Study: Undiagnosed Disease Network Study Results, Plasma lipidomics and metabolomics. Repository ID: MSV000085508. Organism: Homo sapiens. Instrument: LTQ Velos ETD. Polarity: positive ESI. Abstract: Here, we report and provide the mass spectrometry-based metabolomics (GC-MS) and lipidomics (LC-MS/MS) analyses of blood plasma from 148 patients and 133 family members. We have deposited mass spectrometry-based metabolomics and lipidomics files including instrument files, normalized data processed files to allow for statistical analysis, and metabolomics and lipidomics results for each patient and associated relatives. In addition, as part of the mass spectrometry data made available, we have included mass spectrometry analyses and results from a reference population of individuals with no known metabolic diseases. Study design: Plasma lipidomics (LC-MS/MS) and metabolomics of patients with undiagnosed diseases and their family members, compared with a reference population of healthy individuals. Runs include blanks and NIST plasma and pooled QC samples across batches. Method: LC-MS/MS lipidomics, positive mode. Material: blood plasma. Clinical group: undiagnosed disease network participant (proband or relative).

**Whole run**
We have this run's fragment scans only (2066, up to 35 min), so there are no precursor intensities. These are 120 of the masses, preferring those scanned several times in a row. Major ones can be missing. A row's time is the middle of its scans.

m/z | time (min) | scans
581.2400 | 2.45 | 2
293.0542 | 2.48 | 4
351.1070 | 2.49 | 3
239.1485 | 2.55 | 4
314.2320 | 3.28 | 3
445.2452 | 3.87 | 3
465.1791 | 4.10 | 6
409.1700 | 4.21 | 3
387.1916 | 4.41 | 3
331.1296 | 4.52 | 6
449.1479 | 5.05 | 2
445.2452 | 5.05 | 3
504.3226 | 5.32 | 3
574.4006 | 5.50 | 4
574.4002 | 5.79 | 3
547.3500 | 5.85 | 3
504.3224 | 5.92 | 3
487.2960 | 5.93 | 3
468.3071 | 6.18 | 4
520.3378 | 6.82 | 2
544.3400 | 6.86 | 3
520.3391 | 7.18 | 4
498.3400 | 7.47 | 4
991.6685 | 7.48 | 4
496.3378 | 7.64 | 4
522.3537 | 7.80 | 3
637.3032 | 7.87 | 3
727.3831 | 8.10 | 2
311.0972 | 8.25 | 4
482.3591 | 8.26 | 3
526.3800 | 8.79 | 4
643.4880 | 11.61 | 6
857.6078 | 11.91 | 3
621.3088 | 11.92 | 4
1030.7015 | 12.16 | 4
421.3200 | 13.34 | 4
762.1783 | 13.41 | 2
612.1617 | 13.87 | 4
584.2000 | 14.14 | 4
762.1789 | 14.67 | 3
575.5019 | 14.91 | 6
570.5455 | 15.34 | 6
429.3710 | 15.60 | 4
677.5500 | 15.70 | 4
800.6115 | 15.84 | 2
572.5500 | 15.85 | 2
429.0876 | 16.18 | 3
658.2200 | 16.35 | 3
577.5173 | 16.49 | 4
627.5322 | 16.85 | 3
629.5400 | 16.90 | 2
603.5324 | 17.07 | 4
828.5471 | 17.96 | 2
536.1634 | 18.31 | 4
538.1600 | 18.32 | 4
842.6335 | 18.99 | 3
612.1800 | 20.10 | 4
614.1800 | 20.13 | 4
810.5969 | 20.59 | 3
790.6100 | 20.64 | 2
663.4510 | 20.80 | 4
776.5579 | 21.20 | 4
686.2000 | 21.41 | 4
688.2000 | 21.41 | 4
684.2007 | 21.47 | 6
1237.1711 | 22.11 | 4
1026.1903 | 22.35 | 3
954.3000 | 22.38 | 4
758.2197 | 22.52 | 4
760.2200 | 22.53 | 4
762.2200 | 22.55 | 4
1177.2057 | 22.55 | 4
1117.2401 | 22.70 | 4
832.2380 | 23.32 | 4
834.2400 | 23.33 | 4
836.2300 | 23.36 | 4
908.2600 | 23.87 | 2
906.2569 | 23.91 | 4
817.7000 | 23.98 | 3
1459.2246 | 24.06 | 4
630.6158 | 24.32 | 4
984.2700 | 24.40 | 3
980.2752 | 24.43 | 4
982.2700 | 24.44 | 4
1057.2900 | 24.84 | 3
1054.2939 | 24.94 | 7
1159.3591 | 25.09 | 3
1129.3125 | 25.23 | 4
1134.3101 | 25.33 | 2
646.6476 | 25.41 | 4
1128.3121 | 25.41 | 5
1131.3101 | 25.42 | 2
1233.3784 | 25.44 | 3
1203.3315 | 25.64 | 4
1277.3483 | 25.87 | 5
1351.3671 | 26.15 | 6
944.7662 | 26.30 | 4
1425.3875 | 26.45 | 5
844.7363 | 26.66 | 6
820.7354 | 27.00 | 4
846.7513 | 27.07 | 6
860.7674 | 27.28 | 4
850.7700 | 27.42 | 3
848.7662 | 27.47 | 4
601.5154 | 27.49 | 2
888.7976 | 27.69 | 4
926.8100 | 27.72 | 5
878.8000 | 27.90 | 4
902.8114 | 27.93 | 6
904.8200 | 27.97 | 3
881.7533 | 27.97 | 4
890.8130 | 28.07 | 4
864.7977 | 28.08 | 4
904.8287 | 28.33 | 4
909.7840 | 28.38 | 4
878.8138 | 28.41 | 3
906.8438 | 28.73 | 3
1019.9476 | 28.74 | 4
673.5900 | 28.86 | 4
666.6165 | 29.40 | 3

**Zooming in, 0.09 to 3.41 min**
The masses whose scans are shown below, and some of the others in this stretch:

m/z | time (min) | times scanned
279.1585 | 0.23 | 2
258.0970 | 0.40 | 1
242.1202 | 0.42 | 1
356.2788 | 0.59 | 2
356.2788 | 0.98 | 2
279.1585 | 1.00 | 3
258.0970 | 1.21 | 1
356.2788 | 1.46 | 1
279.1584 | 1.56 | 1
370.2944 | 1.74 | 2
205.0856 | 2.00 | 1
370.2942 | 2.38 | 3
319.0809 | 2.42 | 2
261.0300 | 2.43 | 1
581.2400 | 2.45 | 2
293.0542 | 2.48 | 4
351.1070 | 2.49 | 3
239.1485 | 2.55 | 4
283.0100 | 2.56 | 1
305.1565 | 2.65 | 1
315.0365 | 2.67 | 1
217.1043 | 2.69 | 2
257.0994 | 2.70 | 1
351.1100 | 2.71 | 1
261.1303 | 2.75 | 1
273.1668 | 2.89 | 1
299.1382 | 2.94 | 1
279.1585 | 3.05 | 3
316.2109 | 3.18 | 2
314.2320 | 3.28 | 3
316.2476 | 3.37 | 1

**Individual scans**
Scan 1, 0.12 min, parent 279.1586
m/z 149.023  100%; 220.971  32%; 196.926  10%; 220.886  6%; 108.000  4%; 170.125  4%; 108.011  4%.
C16H23O4+; most likely C16H22O4 as [M+H]+. No structure assigned. Estimated probability 0.95.
Annotated peaks: 149.023 = C8H5O3+

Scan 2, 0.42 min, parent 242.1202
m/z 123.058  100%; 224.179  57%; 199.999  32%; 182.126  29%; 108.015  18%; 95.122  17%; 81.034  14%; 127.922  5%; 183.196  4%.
Tentative composition C12H20NO2S+. A better scan would help confirm this. Much of the strong signal is not assigned to this ion.

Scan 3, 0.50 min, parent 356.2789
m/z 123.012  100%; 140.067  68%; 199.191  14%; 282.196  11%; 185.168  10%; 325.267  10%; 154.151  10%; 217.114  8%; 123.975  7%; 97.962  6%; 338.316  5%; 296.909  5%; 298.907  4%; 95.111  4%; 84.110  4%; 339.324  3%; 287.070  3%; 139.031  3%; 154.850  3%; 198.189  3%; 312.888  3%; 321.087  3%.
Tentative composition C20H38NO4+. A better scan would help confirm this. Much of the strong signal is not assigned to this ion.

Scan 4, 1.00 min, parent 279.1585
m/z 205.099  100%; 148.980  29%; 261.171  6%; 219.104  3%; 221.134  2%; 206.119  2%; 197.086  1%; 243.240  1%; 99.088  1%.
Composition C16H23O4+; not identified further. A better scan would help confirm this. Much of the strong signal is not assigned to this ion.

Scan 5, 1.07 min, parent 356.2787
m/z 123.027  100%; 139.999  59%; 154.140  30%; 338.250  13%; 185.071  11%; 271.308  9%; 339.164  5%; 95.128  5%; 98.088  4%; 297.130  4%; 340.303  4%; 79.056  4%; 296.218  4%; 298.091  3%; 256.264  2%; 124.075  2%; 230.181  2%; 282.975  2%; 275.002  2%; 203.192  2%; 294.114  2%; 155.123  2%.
Tentative composition C20H38NO4+. A better scan would help confirm this. Much of the strong signal is not assigned to this ion.

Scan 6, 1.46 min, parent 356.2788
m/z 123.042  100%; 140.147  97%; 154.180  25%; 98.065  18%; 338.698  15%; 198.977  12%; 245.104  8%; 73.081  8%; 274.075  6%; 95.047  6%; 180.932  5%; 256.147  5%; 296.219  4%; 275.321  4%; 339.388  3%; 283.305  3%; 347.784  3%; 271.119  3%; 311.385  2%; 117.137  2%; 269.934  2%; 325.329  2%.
Tentative composition C20H38NO4+. A better scan would help confirm this. Much of the strong signal is not assigned to this ion.

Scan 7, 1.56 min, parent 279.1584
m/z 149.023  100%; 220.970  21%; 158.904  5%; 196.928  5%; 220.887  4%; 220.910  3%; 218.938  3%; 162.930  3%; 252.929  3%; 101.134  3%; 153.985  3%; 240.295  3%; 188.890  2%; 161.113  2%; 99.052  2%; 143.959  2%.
C16H23O4+; most likely C16H22O4 as [M+H]+. No structure assigned. Estimated probability 0.86. Likely class: Benzene and substituted derivatives. A better scan would help confirm this.
Annotated peaks: 149.023 = C8H5O3+

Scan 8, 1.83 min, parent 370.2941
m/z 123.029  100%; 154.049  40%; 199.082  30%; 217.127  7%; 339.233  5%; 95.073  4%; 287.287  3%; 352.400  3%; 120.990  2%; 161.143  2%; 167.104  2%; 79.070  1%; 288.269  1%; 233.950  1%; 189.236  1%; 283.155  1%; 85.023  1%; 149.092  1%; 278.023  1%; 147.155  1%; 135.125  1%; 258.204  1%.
Tentative composition C21H40NO4+. A better scan would help confirm this.

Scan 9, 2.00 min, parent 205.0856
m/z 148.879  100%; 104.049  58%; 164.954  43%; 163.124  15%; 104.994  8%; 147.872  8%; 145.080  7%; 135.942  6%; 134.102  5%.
Tentative composition C12H13O3+. A better scan would help confirm this. Much of the strong signal is not assigned to this ion.

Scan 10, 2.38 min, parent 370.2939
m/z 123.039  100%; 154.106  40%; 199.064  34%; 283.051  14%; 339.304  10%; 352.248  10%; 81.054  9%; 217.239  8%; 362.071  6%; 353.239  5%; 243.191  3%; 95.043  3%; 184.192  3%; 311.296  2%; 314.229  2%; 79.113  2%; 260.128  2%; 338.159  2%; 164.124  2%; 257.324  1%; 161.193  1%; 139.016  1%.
Tentative composition C21H40NO4+. A better scan would help confirm this. Much of the strong signal is not assigned to this ion.

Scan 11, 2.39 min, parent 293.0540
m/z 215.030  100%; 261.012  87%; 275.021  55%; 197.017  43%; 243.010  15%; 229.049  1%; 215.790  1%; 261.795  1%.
Likely inorganic or metal-containing ion. A better scan would help confirm this. Estimated probability 0.78.

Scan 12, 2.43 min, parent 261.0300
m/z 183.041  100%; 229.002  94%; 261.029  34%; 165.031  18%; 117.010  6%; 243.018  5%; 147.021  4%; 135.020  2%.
Likely metal adduct ion. Estimated probability 0.72.

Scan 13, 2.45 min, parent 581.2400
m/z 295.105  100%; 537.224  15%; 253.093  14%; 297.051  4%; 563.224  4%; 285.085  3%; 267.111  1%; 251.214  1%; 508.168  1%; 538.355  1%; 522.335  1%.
Tentative composition C33H33N4O6+. A better scan would help confirm this. Estimated probability 0.73.
Annotated peaks: 537.224 = C32H31N3O5+•; 295.105 = C14H17NO6+•; 253.093 = C10H13N4O4+

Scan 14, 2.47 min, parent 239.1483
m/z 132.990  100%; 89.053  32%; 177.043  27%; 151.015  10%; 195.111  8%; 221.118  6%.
Composition C10H23O6+; not identified further. A better scan would help confirm this. Much of the strong signal is not assigned to this ion.

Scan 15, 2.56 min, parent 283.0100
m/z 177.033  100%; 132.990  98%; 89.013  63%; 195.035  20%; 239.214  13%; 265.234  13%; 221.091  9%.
Ranked ion formulas (unconfirmed): C5H13N2NaO6PS+, score 0.12.

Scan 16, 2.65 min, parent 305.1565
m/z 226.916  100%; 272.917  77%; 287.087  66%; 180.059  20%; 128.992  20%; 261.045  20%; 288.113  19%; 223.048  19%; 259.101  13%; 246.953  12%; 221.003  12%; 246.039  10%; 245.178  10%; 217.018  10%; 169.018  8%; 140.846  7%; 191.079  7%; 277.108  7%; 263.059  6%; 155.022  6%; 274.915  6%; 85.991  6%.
Tentative composition C12H26NaO7+. Another ion of the same compound would help confirm this. Much of the strong signal is not assigned to this ion.

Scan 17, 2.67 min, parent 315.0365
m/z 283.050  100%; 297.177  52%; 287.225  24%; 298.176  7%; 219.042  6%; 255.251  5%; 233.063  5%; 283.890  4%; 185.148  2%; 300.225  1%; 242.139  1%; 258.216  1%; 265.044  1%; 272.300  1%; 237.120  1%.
Likely inorganic or metal-containing ion. A better scan would help confirm this. Estimated probability 0.78.

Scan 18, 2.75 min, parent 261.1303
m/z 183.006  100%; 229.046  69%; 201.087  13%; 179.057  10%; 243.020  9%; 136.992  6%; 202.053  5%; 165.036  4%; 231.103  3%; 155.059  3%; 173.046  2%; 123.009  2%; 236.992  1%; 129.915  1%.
Tentative composition C10H22NaO6+. Another ion of the same compound would help confirm this. Much of the strong signal is not assigned to this ion.

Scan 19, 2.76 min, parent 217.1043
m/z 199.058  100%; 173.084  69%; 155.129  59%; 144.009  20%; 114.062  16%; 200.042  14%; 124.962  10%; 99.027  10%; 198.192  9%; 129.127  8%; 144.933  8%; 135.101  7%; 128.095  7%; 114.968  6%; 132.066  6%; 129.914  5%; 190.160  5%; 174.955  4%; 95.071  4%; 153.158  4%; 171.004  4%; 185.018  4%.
Low-mass fragments fit 135.101 C6H15O3+.

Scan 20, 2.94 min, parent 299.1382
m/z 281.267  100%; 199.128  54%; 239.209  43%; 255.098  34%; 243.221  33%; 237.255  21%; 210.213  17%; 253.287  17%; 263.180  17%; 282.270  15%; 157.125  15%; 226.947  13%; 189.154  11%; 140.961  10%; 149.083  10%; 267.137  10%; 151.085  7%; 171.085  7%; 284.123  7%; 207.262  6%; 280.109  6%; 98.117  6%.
Tentative composition C17H19N2O3+. A better scan would help confirm this. Much of the strong signal is not assigned to this ion.

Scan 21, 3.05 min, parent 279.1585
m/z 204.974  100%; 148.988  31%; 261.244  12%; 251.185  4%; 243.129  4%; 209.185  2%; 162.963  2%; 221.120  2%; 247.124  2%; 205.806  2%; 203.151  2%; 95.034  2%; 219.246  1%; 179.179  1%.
Composition C16H23O4+; not identified further. A better scan would help confirm this. Much of the strong signal is not assigned to this ion.

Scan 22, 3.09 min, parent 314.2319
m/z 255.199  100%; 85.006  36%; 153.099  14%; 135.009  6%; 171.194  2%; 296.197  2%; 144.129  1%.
Tentative composition C17H32NO4+. A better scan would help confirm this. Much of the strong signal is not assigned to this ion.

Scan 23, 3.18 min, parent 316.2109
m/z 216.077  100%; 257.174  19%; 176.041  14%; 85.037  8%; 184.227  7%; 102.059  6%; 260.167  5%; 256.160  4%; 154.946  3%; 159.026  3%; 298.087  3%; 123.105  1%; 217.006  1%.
Tentative composition C16H30NO5+. A better scan would help confirm this. Much of the strong signal is not assigned to this ion.

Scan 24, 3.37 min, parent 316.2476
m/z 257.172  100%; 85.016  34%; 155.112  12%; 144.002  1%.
Tentative composition C17H34NO4+. Much of the strong signal is not assigned to this ion.

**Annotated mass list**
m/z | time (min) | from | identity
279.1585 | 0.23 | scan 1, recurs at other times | probably C16H22O4 [M+H]+ (perhaps background, or a peak's tail)
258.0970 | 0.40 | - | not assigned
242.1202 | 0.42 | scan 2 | tentatively C12H20NO2S+ (the spectrum may be mixed)
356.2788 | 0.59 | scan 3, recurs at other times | tentatively C20H38NO4+ (the spectrum may be mixed) (perhaps background, or a peak's tail)
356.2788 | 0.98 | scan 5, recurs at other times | tentatively C20H38NO4+ (the spectrum may be mixed) (perhaps background, or a peak's tail)
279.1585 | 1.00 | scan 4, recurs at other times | probably C16H23O4+ (the spectrum may be mixed) (perhaps background, or a peak's tail)
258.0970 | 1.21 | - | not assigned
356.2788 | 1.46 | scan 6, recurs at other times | tentatively C20H38NO4+ (the spectrum may be mixed) (perhaps background, or a peak's tail)
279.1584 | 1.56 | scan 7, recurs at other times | probably C16H22O4 [M+H]+ (perhaps background, or a peak's tail)
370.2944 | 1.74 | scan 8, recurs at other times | tentatively C21H40NO4+ (perhaps background, or a peak's tail)
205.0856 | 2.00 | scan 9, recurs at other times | tentatively C12H13O3+ (the spectrum may be mixed) (perhaps background, or a peak's tail)
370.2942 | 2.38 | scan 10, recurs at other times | tentatively C21H40NO4+ (the spectrum may be mixed) (perhaps background, or a peak's tail)
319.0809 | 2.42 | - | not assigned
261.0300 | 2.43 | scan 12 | probably a metal adduct ion
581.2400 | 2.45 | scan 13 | tentatively C33H33N4O6+
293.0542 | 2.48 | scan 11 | probably an inorganic or metal-containing ion
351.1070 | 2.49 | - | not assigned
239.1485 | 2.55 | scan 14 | probably C10H23O6+ (the spectrum may be mixed)
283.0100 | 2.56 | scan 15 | not assigned
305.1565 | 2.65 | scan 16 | tentatively C12H26NaO7+ (the spectrum may be mixed)
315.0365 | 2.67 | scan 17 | probably an inorganic or metal-containing ion
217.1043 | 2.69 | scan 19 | not assigned
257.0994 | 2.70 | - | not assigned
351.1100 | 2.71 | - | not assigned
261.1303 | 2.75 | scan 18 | tentatively C10H22NaO6+ (the spectrum may be mixed)
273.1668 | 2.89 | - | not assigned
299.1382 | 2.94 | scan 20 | tentatively C17H19N2O3+ (the spectrum may be mixed)
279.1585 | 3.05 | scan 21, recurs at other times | probably C16H23O4+ (the spectrum may be mixed) (perhaps background, or a peak's tail)
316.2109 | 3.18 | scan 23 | tentatively C16H30NO5+ (the spectrum may be mixed)
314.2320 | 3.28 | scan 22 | tentatively C17H32NO4+ (the spectrum may be mixed)
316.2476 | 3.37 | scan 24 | tentatively C17H34NO4+ (the spectrum may be mixed)